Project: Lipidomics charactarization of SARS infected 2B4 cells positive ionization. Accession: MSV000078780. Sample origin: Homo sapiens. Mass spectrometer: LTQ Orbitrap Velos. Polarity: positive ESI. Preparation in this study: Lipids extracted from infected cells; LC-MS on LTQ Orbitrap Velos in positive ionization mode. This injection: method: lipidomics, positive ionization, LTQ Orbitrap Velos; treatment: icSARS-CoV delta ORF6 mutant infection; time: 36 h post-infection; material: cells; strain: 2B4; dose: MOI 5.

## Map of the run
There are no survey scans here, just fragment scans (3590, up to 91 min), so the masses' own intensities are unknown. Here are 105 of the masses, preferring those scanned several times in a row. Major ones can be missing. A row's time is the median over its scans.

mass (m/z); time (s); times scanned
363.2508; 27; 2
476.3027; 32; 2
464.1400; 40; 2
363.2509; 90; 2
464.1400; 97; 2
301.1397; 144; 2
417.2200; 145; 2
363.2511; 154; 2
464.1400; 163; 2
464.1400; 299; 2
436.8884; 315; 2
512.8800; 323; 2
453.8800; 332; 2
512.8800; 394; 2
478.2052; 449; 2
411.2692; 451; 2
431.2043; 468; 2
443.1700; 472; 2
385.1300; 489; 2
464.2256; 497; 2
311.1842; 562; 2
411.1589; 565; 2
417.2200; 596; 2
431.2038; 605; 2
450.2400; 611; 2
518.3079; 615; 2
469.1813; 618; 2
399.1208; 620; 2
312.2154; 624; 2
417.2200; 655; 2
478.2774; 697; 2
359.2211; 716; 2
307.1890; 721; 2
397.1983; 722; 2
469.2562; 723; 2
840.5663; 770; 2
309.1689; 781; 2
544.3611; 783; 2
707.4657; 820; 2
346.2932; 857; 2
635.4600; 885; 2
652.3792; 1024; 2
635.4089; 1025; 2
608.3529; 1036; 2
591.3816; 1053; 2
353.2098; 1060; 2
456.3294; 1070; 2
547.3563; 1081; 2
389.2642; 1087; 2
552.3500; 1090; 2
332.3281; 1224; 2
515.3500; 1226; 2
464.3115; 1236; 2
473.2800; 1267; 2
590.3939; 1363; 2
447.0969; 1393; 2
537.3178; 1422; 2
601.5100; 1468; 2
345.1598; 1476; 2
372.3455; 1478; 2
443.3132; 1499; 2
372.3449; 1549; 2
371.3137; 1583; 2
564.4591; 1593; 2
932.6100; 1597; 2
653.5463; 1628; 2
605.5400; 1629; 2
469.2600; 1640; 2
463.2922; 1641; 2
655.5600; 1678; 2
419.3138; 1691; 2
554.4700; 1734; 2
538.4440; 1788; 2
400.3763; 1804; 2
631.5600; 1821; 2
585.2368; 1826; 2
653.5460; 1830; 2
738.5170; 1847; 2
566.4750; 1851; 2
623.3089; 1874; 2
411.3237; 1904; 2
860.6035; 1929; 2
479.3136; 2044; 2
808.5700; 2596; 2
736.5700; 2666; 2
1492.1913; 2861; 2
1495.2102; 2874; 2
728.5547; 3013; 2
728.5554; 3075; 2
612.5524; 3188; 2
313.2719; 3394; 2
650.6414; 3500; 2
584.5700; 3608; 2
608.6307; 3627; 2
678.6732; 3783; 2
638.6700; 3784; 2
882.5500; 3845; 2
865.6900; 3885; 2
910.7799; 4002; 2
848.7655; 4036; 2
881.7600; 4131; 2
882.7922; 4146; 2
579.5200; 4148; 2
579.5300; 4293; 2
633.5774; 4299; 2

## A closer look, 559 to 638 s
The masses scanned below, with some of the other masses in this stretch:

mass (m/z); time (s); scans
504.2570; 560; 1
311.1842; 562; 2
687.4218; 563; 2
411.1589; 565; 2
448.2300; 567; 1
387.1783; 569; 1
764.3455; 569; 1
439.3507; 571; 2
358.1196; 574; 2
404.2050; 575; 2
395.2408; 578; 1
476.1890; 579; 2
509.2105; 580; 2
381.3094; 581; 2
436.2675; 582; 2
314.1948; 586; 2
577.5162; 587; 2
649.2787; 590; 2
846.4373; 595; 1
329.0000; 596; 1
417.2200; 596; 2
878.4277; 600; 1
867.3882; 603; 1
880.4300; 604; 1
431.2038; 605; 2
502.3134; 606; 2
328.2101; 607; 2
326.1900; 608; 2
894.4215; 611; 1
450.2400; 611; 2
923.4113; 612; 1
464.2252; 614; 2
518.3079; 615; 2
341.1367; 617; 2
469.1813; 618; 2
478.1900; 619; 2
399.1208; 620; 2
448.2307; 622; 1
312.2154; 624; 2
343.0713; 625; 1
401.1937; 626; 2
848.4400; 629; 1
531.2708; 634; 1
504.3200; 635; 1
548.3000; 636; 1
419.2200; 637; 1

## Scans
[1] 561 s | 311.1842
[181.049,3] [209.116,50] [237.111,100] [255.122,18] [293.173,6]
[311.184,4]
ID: Ion C17H27O5+, likely [M+H]+ of C17H26O5; structure open. (p = 0.83).
Peak formulas, by exact mass:
  209.116 = C12H17O3+ loss of C5H10O2
  237.111 = C13H17O4+ loss of C4H10O
  255.122 = C13H19O5+ loss of C4H8
  293.173 = C17H25O4+ loss of H2O
  311.184 = precursor

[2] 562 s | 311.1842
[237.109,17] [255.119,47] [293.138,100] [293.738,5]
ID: Ion formula probably C17H27O5+. This scan alone may not settle the call. Some main peaks are unassigned, so the spectrum may be mixed.

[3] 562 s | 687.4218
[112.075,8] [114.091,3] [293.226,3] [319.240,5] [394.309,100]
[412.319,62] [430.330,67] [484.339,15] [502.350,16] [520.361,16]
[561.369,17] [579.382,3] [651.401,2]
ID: Fragments with one fitting formula: 112.075 C6H10NO+. Formula candidates: C35H65N2O7P2+ 0.17.

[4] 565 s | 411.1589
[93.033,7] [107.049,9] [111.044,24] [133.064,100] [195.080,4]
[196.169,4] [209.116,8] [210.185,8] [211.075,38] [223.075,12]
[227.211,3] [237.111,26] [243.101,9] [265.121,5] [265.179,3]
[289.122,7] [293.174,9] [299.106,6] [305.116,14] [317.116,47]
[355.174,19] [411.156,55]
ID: Fragments with one fitting formula: 111.044 C6H7O2+, 107.049 C7H7O+, 93.033 C6H5O+. Formula candidates: C24H27O4S+ 0.17.

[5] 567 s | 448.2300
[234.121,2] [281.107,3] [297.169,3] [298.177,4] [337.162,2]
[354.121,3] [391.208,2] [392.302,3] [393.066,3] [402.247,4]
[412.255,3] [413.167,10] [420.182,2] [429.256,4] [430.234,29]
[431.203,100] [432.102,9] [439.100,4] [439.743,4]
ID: Ion C24H34NO7+, likely [M+NH4]+ of C24H30O7; structure open. (p = 0.80).
Peak formulas, by exact mass:
  431.203 = C24H31O7+ loss of NH3

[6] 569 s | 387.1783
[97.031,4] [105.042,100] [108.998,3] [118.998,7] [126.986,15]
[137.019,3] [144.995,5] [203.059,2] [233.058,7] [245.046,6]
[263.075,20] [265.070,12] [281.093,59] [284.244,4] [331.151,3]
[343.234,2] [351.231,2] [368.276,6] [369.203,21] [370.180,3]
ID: Ion formula probably C22H27O6+. This scan alone may not settle the call. Some main peaks are unassigned, so the spectrum may be mixed.

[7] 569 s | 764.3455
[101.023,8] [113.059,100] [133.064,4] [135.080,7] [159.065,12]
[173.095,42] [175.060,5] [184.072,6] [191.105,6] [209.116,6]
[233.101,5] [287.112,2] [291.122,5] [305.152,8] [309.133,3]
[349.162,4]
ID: Ion C38H54NO15+, likely [M+NH4]+ of C38H50O15; structure open. (p = 0.73).
Peak formulas, by exact mass:
  101.023 = C4H5O3+
  113.059 = C6H9O2+
  135.080 = C9H11O+
  159.065 = C7H11O4+
  173.095 = C12H13O+
  175.060 = C7H11O5+
  191.105 = C12H15O2+
  209.116 = C12H17O3+
  233.101 = C10H17O6+
  291.122 = C16H19O5+
  305.152 = C21H21O2+
  349.162 = C19H25O6+

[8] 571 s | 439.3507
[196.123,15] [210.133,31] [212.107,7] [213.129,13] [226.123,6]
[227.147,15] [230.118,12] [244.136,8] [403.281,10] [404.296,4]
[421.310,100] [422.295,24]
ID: The ion is C25H47N2O4+. This scan alone may not settle the call. Some main peaks are unassigned, so the spectrum may be mixed.

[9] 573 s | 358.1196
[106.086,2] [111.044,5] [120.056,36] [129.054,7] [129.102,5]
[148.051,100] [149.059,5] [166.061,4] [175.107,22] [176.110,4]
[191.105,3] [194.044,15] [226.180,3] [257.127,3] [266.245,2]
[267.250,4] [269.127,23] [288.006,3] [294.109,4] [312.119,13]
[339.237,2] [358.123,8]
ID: Formula candidates: C18H20N3O3S+ 0.53. Top candidate: [M+H]+ of C18H19N3O3S. Assuming C18H20N3O3S+: fragment formulas: 269.127 C16H17N2O2+, 166.061 C7H8N3O2+, 149.059 C9H9O2+, 129.102 C6H13N2O+, 129.054 C6H9O3+, 111.044 C6H7O2+.

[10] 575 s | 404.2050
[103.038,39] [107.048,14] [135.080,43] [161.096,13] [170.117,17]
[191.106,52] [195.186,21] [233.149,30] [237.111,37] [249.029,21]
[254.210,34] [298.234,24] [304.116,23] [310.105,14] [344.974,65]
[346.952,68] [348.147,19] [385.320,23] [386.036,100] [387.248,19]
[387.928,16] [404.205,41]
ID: Ion formula probably C22H30NO6+.

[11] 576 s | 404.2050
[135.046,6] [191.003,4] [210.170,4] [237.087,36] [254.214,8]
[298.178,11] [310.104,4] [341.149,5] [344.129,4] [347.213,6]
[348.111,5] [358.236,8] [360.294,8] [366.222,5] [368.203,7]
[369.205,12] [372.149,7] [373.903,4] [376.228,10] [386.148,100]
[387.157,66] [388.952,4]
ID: Ion formula probably C22H30NO6+. This scan alone may not settle the call. Some main peaks are unassigned, so the spectrum may be mixed.

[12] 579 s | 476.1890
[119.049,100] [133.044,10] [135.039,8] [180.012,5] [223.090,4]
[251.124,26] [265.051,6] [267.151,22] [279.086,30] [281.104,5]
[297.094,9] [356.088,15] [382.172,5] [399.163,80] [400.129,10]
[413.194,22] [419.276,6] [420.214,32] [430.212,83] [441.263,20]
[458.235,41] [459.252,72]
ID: Ion formula probably C24H30NO9+. Some main peaks are unassigned, so the spectrum may be mixed.

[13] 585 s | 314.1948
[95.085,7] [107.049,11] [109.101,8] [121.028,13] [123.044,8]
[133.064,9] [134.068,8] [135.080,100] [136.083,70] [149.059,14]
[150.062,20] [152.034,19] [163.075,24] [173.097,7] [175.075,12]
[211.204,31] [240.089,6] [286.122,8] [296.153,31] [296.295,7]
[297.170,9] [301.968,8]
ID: Fragments with one fitting formula: 135.080 C9H11O+, 123.044 C7H7O2+, 109.101 C8H13+, 107.049 C7H7O+, 95.085 C7H11+.

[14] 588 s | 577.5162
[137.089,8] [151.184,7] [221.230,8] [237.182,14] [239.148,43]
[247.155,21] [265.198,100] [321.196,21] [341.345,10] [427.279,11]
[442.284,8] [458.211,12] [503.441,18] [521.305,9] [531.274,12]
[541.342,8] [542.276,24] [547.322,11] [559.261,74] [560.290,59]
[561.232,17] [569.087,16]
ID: The ion is C37H69O4+. This scan alone may not settle the call. Some main peaks are unassigned, so the spectrum may be mixed.

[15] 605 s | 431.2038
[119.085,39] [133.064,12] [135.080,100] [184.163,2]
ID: Formula candidates: C24H31O7+ 0.75. Top candidate: [M+H]+ of C24H30O7. Assuming C24H31O7+: peaks explained: 135.080 C9H11O+, 133.064 C9H9O+, 119.085 C9H11+.

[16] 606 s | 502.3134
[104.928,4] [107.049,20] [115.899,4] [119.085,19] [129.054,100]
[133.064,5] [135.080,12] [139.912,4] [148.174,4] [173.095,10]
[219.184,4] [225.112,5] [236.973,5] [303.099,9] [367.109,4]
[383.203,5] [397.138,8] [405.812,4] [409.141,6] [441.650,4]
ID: Ion formula probably C29H44NO6+. (p = 0.80).
Possible structures for C29H40O6 [M+NH4]+ (probability):
  12% CCCC(=O)OCC(=O)C1(OC(=O)CCC)CCC2C3CCC4=CC(=O)CCC4(C)C3=CCC21C
  88% other
Peak formulas, by exact mass:
  107.049 = C7H7O+
  119.085 = C9H11+
  129.054 = C6H9O3+
  133.064 = C9H9O+
  135.080 = C9H11O+
  173.095 = C12H13O+
  225.112 = C12H17O4+

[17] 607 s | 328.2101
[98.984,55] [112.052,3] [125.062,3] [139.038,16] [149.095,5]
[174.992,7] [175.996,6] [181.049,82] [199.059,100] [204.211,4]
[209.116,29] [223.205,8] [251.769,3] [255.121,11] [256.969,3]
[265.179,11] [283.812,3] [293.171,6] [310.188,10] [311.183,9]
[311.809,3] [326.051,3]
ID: Ion C17H30NO5+, likely [M+NH4]+ of C17H26O5; structure open. (p = 0.86).
Peak formulas, by exact mass:
  139.038 = C7H7O3+ loss of C10H23NO2
  149.095 = C10H13O+ loss of C7H17NO4
  199.059 = C9H11O5+ loss of C8H19N
  209.116 = C12H17O3+ loss of C5H13NO2
  223.205 = C15H27O+ loss of C2H3NO4
  255.121 = C13H19O5+ loss of C4H11N
  265.179 = C16H25O3+ loss of CH5NO2
  311.183 = C17H27O5+ loss of NH3

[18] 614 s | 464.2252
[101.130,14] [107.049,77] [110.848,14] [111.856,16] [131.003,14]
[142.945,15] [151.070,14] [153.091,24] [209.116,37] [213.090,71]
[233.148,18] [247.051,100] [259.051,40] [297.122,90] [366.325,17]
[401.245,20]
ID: Ion formula probably C24H34NO8+. This ion alone may not settle the call.

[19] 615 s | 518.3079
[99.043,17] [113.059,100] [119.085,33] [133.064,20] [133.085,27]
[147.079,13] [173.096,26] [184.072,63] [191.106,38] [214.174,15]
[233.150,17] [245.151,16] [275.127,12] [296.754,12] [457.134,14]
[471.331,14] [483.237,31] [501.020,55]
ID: Fragments with one fitting formula: 119.085 C9H11+, 113.059 C6H9O2+, 99.043 C5H7O2+.

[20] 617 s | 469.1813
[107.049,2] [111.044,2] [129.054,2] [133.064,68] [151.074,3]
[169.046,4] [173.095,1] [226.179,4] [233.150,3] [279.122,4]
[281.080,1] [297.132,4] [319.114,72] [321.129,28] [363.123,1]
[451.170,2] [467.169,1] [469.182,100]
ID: Ion C24H30NaO8+, likely [M+Na]+ of C24H30O8; structure open. (p = 0.83).
Peak formulas, by exact mass:
  133.064 = C9H9O+
  169.046 = C6H10NaO4+
  279.122 = C15H19O5+ loss of C9H11NaO3
  297.132 = C15H21O6+ loss of C9H9NaO2
  319.114 = C15H20NaO6+ loss of C9H10O2
  321.129 = C15H22NaO6+ loss of C9H8O2
  469.182 = precursor

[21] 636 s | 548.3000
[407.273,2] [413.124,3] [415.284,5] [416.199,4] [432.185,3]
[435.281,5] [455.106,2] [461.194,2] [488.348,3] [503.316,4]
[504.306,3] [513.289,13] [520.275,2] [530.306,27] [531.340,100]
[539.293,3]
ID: Ion formula probably C33H42NO6+. This scan alone may not settle the call. Some main peaks are unassigned, so the spectrum may be mixed.

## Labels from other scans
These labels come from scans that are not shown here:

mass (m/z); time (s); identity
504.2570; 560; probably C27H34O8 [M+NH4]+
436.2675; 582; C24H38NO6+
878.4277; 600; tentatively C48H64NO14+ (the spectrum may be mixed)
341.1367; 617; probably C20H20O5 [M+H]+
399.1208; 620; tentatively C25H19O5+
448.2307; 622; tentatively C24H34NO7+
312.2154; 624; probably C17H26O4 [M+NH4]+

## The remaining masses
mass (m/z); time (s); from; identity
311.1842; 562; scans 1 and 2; probably C17H26O5 [M+H]+
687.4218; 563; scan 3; unknown
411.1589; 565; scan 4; unknown
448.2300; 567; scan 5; probably C24H30O7 [M+NH4]+
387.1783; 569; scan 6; tentatively C22H27O6+ (the spectrum may be mixed)
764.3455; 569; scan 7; probably C38H50O15 [M+NH4]+
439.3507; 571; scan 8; probably C25H47N2O4+ (the spectrum may be mixed)
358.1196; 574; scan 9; unknown
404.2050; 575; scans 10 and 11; tentatively C22H30NO6+
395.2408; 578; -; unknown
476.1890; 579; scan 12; tentatively C24H30NO9+ (the spectrum may be mixed)
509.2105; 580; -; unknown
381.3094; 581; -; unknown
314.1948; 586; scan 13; unknown
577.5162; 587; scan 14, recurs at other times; probably C37H69O4+ (the spectrum may be mixed) (perhaps background, or a peak's tail)
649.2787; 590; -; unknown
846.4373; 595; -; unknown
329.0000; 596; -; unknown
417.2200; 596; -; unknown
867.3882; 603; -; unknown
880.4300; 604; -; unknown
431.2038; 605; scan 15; unknown
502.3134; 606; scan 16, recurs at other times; tentatively C29H44NO6+ (perhaps background, or a peak's tail)
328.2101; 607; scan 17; probably C17H26O5 [M+NH4]+
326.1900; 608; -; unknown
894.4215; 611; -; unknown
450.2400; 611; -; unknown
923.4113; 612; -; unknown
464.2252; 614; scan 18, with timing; probably [M+NH4]+ of the molecule that gives 469.1813 (C24H30O8)
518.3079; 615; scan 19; unknown
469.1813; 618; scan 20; probably C24H30O8 [M+Na]+
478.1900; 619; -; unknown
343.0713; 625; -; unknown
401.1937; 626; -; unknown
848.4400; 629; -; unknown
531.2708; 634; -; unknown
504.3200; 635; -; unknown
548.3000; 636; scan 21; tentatively C33H42NO6+ (the spectrum may be mixed)
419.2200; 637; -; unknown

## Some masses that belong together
- At 618 s, 2 masses probably come from one molecule, C24H30O8: 469.1813 [M+Na]+ and 464.2252 [M+NH4]+.